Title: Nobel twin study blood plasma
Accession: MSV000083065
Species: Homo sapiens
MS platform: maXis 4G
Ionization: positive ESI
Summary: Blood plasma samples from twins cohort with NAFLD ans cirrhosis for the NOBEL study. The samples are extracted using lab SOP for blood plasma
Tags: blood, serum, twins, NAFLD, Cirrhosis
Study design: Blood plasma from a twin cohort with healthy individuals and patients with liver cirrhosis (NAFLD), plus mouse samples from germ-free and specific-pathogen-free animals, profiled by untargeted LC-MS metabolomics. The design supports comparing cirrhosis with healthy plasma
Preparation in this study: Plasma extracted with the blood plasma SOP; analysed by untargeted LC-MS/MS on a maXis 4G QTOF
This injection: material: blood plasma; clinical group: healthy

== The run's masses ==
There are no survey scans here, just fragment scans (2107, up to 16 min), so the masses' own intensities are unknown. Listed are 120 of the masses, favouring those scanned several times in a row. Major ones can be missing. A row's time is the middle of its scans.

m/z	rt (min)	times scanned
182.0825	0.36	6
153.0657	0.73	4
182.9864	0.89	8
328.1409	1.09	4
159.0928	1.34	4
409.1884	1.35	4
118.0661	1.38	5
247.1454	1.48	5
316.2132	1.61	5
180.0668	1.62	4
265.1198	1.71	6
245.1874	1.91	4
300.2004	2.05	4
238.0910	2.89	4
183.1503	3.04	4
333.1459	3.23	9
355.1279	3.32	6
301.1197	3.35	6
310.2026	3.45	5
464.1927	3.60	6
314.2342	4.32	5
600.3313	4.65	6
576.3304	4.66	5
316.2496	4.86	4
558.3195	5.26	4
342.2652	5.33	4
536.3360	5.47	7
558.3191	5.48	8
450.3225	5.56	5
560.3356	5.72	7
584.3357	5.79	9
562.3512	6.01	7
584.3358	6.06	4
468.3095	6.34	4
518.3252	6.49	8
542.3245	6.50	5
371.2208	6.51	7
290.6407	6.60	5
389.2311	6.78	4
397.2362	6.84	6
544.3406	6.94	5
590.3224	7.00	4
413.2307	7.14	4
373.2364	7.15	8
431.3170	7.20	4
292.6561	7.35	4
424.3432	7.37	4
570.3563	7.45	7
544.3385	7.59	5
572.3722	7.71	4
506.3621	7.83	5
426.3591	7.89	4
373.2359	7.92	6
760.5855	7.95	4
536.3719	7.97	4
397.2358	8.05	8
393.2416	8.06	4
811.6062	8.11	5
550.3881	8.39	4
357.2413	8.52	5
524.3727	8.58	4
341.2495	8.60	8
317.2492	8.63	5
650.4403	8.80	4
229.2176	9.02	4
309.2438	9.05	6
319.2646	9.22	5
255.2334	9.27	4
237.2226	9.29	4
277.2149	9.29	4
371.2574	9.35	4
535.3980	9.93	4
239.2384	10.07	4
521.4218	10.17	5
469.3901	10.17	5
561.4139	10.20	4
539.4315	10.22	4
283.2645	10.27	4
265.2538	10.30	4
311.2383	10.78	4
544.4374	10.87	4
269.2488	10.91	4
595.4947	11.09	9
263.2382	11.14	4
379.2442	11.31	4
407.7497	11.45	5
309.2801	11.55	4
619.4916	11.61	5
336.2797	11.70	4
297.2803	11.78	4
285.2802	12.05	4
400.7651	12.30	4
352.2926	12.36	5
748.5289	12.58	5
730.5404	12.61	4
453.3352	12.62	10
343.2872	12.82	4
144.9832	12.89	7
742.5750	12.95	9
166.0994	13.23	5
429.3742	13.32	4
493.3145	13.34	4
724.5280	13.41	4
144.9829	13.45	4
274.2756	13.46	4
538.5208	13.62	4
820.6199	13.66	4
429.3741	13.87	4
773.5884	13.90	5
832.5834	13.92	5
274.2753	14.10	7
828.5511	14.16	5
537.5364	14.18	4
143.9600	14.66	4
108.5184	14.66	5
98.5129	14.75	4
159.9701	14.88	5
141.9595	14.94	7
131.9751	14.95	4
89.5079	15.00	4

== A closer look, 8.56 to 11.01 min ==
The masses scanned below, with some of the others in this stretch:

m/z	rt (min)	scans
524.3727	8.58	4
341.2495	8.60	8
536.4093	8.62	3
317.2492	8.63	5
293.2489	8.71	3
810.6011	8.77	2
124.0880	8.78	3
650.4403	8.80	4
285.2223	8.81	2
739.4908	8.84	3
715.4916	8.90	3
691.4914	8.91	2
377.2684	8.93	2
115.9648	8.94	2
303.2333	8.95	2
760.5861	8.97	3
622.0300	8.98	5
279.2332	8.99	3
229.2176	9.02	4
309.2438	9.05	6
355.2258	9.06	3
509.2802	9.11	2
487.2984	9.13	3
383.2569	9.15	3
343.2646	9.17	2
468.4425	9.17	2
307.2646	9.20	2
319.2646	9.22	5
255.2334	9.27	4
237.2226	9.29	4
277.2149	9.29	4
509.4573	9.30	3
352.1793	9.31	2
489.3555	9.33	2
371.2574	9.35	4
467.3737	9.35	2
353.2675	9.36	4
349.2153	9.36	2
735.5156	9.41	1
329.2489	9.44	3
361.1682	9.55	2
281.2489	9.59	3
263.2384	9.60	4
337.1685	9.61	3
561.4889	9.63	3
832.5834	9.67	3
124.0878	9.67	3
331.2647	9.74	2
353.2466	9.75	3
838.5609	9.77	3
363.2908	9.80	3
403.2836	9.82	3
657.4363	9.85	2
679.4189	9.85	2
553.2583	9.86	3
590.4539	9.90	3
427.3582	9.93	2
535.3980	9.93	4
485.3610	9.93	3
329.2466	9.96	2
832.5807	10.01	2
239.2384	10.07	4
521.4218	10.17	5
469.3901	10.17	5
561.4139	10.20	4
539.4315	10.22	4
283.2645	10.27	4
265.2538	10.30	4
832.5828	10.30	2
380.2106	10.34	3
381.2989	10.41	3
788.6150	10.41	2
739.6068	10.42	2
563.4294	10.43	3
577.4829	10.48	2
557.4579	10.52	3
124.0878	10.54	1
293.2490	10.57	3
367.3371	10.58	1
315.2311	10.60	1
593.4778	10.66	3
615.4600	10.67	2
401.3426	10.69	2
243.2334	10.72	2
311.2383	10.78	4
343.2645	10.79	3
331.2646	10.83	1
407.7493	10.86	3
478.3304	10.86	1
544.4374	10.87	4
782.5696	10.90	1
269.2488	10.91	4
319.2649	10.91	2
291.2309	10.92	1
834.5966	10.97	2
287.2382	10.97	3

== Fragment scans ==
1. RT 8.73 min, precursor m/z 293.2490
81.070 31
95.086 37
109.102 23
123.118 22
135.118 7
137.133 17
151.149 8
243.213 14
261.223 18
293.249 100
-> A weak lead: FA 18:3 methyl ester, C19H32O2, [M+H]+. Confidence 0.52.
Annotated peaks:
m/z 293.249 C19H33O2+ (precursor)
m/z 261.223 C18H29O+ (CH4O lost)
m/z 243.213 C18H27+
m/z 151.149 C11H19+
m/z 137.133 C10H17+
m/z 135.118 C10H15+
m/z 123.118 C9H15+
m/z 109.102 C8H13+
m/z 95.086 C7H11+
m/z 81.070 C6H9+

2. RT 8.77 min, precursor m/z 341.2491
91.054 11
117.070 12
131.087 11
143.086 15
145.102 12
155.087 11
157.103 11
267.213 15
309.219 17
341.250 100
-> Ion formula C23H33O2+; adduct and structure open. A better scan would help confirm this. Confidence 0.93.
Annotated peaks:
m/z 341.250 C23H33O2+ (precursor)
m/z 267.213 C20H27+ (C3H6O2 lost)
m/z 157.103 C12H13+
m/z 155.087 C12H11+
m/z 145.102 C11H13+
m/z 143.086 C11H11+
m/z 131.087 C10H11+
m/z 117.070 C9H9+
m/z 91.054 C7H7+

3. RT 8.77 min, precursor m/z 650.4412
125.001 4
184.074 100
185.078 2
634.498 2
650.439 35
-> A weak lead: PC 25:1;O, C33H64NO9P, [M+H]+. Confidence 0.53.
Annotated peaks:
m/z 650.439 C33H65NO9P+ (precursor)
m/z 184.074 C5H15NO4P+
m/z 125.001 C2H6O4P+

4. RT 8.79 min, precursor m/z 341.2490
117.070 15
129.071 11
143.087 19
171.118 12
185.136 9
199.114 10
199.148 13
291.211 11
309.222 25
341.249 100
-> A weak lead: FA 22:6;O methyl ester, C23H34O3, [M+H-H2O]+. Confidence 0.55.
Annotated peaks:
m/z 341.249 C23H33O2+ (precursor)
m/z 309.222 C22H29O+ (CH4O lost)
m/z 291.211 C22H27+
m/z 199.148 C15H19+
m/z 199.114 C14H15O+
m/z 171.118 C13H15+
m/z 143.087 C11H11+
m/z 129.071 C10H9+
m/z 117.070 C9H9+

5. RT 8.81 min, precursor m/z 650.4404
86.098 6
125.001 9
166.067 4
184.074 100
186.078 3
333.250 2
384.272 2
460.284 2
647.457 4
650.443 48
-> A weak lead: PC 25:1;O, C33H64NO9P, [M+H]+. Confidence 0.51.
Annotated peaks:
m/z 650.443 C33H65NO9P+ (precursor)
m/z 184.074 C5H15NO4P+
m/z 125.001 C2H6O4P+
m/z 86.098 C5H12N+

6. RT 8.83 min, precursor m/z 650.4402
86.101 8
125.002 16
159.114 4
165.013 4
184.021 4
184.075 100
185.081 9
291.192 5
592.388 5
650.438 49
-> C33H65NO9P+; most likely C33H64NO9P as [M+H]+. No structure assigned. Confidence 0.74.
Annotated peaks:
m/z 650.438 C33H65NO9P+ (precursor)
m/z 184.075 C5H15NO4P+

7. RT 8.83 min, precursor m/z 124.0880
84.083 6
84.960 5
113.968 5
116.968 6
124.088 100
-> Tentative composition C6H10N3+. A better scan would help confirm this.

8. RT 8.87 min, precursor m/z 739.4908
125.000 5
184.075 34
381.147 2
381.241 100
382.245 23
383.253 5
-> Tentative composition C36H72N2O11P+. This ion alone may not settle the call. Confidence 0.65.
Annotated peaks:
m/z 184.075 C5H15NO4P+
m/z 125.000 C2H6O4P+

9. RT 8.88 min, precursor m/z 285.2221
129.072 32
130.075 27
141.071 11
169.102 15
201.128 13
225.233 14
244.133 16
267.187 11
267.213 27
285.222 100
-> Ion formula C20H29O+; adduct and structure open.

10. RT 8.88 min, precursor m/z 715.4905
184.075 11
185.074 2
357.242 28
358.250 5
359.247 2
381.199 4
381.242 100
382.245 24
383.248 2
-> Tentative formulas, best first: C39H72O9P+, score 0.17; C39H68N2NaO8+, score 0.10.

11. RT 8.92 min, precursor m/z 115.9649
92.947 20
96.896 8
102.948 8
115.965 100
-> Reads as inorganic or metal-containing ion. A better scan would help confirm this. Confidence 0.77.

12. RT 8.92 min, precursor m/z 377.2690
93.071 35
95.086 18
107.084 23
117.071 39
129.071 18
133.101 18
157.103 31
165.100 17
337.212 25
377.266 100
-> By mass alone: 157.103 C12H13+, 129.071 C10H9+, 117.071 C9H9+, 95.086 C7H11+, 93.071 C7H9+.

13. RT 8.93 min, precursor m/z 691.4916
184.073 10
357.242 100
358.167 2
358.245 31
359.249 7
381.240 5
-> Tentative composition C42H68NaO6+. Confidence 0.59.
Annotated peaks:
m/z 381.240 C23H34NaO3+

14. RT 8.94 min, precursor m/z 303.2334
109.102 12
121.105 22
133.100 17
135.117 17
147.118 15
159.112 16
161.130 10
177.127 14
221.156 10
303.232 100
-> Ion formula C20H31O2+; adduct and structure open.

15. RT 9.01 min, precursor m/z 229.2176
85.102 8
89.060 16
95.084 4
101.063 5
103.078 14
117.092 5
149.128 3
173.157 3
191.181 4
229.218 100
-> Ion formula C14H29O2+; adduct and structure open. A better scan would help confirm this.

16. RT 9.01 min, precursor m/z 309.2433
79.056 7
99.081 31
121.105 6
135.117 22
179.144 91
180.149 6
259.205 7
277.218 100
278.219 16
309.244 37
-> Ion formula C19H33O3+; adduct and structure open. Confidence 1.00.
Annotated peaks:
m/z 309.244 C19H33O3+ (precursor)
m/z 277.218 C18H29O2+ (CH4O lost)
m/z 179.144 C12H19O+
m/z 135.117 C10H15+
m/z 99.081 C6H11O+
m/z 79.056 C6H7+

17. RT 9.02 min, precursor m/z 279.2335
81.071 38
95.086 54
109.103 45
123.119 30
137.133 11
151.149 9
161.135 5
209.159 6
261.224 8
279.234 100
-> Likely the lipid FA 18:3 (C18H30O2, [M+H]+). Confidence 0.81.
Annotated peaks:
m/z 279.234 C18H31O2+ (precursor)
m/z 261.224 C18H29O+ (H2O lost)
m/z 151.149 C11H19+
m/z 137.133 C10H17+
m/z 123.119 C9H15+
m/z 109.103 C8H13+
m/z 95.086 C7H11+
m/z 81.071 C6H9+

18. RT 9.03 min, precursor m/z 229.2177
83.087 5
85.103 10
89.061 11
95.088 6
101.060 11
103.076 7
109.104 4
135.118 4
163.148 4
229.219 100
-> Ion formula C14H29O2+; adduct and structure open.

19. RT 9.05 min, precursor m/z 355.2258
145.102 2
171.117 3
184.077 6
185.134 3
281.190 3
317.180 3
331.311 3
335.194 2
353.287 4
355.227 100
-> Tentative composition C21H32NaO3+. A better scan would help confirm this.

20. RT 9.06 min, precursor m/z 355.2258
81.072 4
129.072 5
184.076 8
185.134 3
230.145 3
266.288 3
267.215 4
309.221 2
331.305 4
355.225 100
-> Neutral losses: CH2O2 to 309.221. By mass alone: 81.072 C6H9+.

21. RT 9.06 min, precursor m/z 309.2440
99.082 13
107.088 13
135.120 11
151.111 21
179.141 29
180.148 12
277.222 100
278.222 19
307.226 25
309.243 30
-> Ion formula C19H33O3+; adduct and structure open. A better scan would help confirm this.

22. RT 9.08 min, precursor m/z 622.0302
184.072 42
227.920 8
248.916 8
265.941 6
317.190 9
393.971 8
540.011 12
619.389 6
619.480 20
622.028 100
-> Not annotated.

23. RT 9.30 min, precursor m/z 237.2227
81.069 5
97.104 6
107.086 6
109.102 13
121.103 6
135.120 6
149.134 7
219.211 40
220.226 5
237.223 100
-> Ion formula C16H29O+; adduct and structure open. Confidence 1.00.
Candidates for C16H28O [M+H]+, with the chance of each:
Ambroxide, CC1(C)CCCC2(C)C1CCC1(C)OCCC12 (0.09)
other (0.91)
Annotated peaks:
m/z 237.223 C16H29O+ (precursor)
m/z 219.211 C16H27+ (H2O lost)
m/z 149.134 C11H17+ (C5H12O lost)
m/z 121.103 C9H13+
m/z 109.102 C8H13+
m/z 107.086 C8H11+
m/z 81.069 C6H9+

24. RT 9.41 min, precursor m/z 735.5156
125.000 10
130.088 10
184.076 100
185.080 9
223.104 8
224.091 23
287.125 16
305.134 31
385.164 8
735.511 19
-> By mass alone: 130.088 C6H12NO2+.

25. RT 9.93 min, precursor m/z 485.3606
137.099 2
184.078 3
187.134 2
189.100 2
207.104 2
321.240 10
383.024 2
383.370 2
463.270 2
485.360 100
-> Tentative formulas, best first: C26H49N2O6+, score 0.09.

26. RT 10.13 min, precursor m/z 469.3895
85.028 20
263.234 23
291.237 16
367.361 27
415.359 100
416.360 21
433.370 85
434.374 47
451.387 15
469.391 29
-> Tentative composition C28H53O5+. Confidence 0.74.
Annotated peaks:
m/z 469.391 C28H53O5+ (precursor)
m/z 433.370 C28H49O3+ (2 H2O lost)
m/z 415.359 C28H47O2+ (3 H2O lost)
m/z 367.361 C24H47O2+
m/z 85.028 C4H5O2+

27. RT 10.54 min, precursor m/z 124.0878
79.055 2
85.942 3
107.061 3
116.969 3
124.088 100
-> C6H10N3+; most likely C6H9N3 as [M+H]+. No structure assigned.

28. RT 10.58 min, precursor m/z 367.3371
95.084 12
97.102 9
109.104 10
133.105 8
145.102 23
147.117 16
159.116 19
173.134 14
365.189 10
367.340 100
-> By mass alone: 173.134 C13H17+, 97.102 C7H13+.

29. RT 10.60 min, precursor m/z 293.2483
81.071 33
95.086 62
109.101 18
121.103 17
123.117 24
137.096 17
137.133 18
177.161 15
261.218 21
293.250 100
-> C19H33O2+; most likely C19H32O2 as [M+H]+. No structure assigned.

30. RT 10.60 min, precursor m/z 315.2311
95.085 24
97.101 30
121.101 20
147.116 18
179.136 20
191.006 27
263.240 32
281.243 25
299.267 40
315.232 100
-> Elutes with scan 29, and the two masses fit one molecule, C19H32O2, as [M+H]+ there and [M+Na]+ here. The ion is then C19H32NaO2+.

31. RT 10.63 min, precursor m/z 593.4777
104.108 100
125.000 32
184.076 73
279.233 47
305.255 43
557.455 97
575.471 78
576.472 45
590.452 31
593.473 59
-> Neutral losses: H2O to 575.471, 2 H2O to 557.455. By mass alone: 104.108 C5H14NO+.

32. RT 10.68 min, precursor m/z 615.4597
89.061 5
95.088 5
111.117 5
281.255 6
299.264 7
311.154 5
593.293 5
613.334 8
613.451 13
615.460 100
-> Tentative composition C36H64NaO6+. A better scan would help confirm this.

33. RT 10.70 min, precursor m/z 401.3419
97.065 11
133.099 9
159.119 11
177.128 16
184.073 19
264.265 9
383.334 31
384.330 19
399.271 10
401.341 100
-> Neutral losses: H2O to 383.334.

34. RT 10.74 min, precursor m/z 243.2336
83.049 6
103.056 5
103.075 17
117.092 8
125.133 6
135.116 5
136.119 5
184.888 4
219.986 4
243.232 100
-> C15H31O2+; most likely C15H30O2 as [M+H]+. No structure assigned.

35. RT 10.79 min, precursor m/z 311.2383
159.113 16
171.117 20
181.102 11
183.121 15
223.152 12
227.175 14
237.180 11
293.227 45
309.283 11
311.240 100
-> Tentative composition C22H31O+.

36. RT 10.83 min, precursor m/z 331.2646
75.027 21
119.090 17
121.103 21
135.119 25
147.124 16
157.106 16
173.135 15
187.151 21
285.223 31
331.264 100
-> Ion formula C22H35O2+; adduct and structure open.

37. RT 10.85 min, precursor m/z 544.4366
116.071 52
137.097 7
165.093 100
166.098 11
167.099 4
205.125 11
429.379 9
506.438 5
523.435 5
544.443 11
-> C34H58NO4+; most likely C34H57NO4 as [M+H]+. No structure assigned. Confidence 0.84. Class: Prenol lipids.
Annotated peaks:
m/z 544.443 C34H58NO4+ (precursor)
m/z 429.379 C29H49O2+
m/z 205.125 C13H17O2+
m/z 165.093 C10H13O2+
m/z 137.097 C9H13O+
m/z 116.071 C5H10NO2+

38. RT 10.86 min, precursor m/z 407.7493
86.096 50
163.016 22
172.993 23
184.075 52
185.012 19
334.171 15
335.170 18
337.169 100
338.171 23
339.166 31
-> By mass alone: 86.096 C5H12N+.

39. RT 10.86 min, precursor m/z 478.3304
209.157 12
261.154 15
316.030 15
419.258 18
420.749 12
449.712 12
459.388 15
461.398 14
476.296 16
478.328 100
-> Tentative composition C24H49NO6P+. A better scan would help confirm this.

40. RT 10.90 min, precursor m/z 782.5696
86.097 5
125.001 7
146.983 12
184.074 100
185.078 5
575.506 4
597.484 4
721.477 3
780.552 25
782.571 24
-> Tentative composition C44H81NO8P+. Confidence 0.70. Class: Glycerophospholipids.
Annotated peaks:
m/z 782.571 C44H81NO8P+ (precursor)
m/z 184.074 C5H15NO4P+
m/z 125.001 C2H6O4P+
m/z 86.097 C5H12N+

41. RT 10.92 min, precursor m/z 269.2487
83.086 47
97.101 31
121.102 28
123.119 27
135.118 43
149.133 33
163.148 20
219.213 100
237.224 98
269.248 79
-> Ion formula C17H33O2+; adduct and structure open. Confidence 1.00. Class: Fatty Acyls.
Annotated peaks:
m/z 269.248 C17H33O2+ (precursor)
m/z 237.224 C16H29O+ (CH4O lost)
m/z 219.213 C16H27+
m/z 135.118 C10H15+
m/z 123.119 C9H15+
m/z 121.102 C9H13+
m/z 97.101 C7H13+
m/z 83.086 C6H11+

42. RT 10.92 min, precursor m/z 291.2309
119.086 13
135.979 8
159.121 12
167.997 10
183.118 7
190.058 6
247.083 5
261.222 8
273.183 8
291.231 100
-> Ion formula C17H32NaO2+; adduct and structure open. This ion alone may not settle the call.

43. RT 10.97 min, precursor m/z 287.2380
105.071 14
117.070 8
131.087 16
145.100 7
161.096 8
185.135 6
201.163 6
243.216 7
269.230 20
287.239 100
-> Ion formula C20H31O+; adduct and structure open. Possibly formed in the source.

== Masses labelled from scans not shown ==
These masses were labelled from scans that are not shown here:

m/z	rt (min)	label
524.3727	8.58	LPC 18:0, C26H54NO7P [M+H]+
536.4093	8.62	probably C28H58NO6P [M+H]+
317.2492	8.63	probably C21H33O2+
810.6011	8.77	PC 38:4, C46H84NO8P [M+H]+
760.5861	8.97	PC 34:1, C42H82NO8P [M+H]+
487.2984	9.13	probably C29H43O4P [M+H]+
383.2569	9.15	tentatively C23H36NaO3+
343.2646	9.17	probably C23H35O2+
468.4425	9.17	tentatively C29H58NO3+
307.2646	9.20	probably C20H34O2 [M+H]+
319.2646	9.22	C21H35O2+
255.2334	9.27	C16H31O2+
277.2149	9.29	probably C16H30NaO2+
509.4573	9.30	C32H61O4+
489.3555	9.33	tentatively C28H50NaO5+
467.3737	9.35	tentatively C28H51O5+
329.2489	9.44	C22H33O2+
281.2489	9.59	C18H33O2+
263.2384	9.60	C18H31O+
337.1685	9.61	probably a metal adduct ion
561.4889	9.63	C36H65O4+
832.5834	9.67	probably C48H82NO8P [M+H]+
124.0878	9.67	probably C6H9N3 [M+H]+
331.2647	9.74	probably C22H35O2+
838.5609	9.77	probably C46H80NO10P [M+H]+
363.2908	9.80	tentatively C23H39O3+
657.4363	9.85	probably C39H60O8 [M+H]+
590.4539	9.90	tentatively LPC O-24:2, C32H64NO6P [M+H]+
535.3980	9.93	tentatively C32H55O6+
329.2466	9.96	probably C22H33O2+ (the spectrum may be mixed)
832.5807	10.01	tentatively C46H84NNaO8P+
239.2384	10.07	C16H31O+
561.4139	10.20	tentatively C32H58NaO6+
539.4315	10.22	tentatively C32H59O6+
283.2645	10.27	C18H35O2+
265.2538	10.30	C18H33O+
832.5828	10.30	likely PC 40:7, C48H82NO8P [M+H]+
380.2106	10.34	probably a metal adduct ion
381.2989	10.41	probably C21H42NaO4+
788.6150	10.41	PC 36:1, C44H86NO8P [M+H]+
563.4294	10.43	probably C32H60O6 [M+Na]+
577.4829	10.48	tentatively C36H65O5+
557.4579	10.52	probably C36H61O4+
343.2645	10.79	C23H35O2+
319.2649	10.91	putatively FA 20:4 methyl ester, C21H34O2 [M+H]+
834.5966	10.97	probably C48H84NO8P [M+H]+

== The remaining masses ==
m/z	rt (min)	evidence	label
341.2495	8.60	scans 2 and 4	tentatively FA 22:6;O methyl ester, C23H34O3 [M+H-H2O]+
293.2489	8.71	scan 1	tentatively FA 18:3 methyl ester, C19H32O2 [M+H]+
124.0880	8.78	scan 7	tentatively C6H10N3+
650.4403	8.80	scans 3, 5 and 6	tentatively PC 25:1;O, C33H64NO9P [M+H]+
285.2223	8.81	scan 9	probably C20H29O+
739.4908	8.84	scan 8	tentatively C36H72N2O11P+
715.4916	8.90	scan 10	no label
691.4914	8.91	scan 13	tentatively C42H68NaO6+
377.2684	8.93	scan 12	no label
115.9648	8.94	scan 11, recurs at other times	probably an inorganic or metal-containing ion (perhaps background, or a peak's tail)
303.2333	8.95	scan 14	probably C20H31O2+
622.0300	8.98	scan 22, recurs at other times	no label (perhaps background, or a peak's tail)
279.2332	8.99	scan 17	likely FA 18:3, C18H30O2 [M+H]+
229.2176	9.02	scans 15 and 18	probably C14H29O2+
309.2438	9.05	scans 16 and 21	C19H33O3+
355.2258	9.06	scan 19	tentatively C21H32NaO3+
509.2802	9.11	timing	probably [M+Na]+ of the molecule that gives 487.2984 (C29H43O4P)
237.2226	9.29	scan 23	C16H29O+
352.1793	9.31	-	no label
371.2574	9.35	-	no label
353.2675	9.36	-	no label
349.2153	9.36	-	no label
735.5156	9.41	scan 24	no label
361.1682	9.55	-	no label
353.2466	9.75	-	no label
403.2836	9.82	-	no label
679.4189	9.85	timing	probably [M+Na]+ of the molecule that gives 657.4363 (C39H60O8)
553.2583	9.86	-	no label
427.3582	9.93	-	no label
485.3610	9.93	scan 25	no label
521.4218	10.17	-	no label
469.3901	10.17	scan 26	tentatively C28H53O5+
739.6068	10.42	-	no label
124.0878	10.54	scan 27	probably C6H9N3 [M+H]+
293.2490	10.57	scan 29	probably C19H32O2 [M+H]+
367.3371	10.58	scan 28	no label
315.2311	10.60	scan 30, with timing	probably [M+Na]+ of the molecule that gives 293.2490 (C19H32O2)
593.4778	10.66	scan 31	no label
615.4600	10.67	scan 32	tentatively C36H64NaO6+
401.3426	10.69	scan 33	no label
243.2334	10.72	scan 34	probably C15H30O2 [M+H]+
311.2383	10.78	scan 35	tentatively C22H31O+
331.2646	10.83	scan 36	probably C22H35O2+
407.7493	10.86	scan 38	no label
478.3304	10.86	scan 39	tentatively C24H49NO6P+
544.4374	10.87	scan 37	probably C34H57NO4 [M+H]+
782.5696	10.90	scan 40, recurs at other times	tentatively C44H81NO8P+ (perhaps background, or a peak's tail)
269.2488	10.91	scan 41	C17H33O2+
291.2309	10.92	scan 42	probably C17H32NaO2+
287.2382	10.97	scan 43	probably C20H31O+

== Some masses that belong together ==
- At 9.13 min, 2 masses probably come from one molecule, C29H43O4P: 487.2984 [M+H]+ and 509.2802 [M+Na]+.
- At 9.85 min, 2 masses probably come from one molecule, C39H60O8: 657.4363 [M+H]+ and 679.4189 [M+Na]+.
- At 10.57 min, 2 masses probably come from one molecule, C19H32O2: 293.2490 [M+H]+ and 315.2311 [M+Na]+.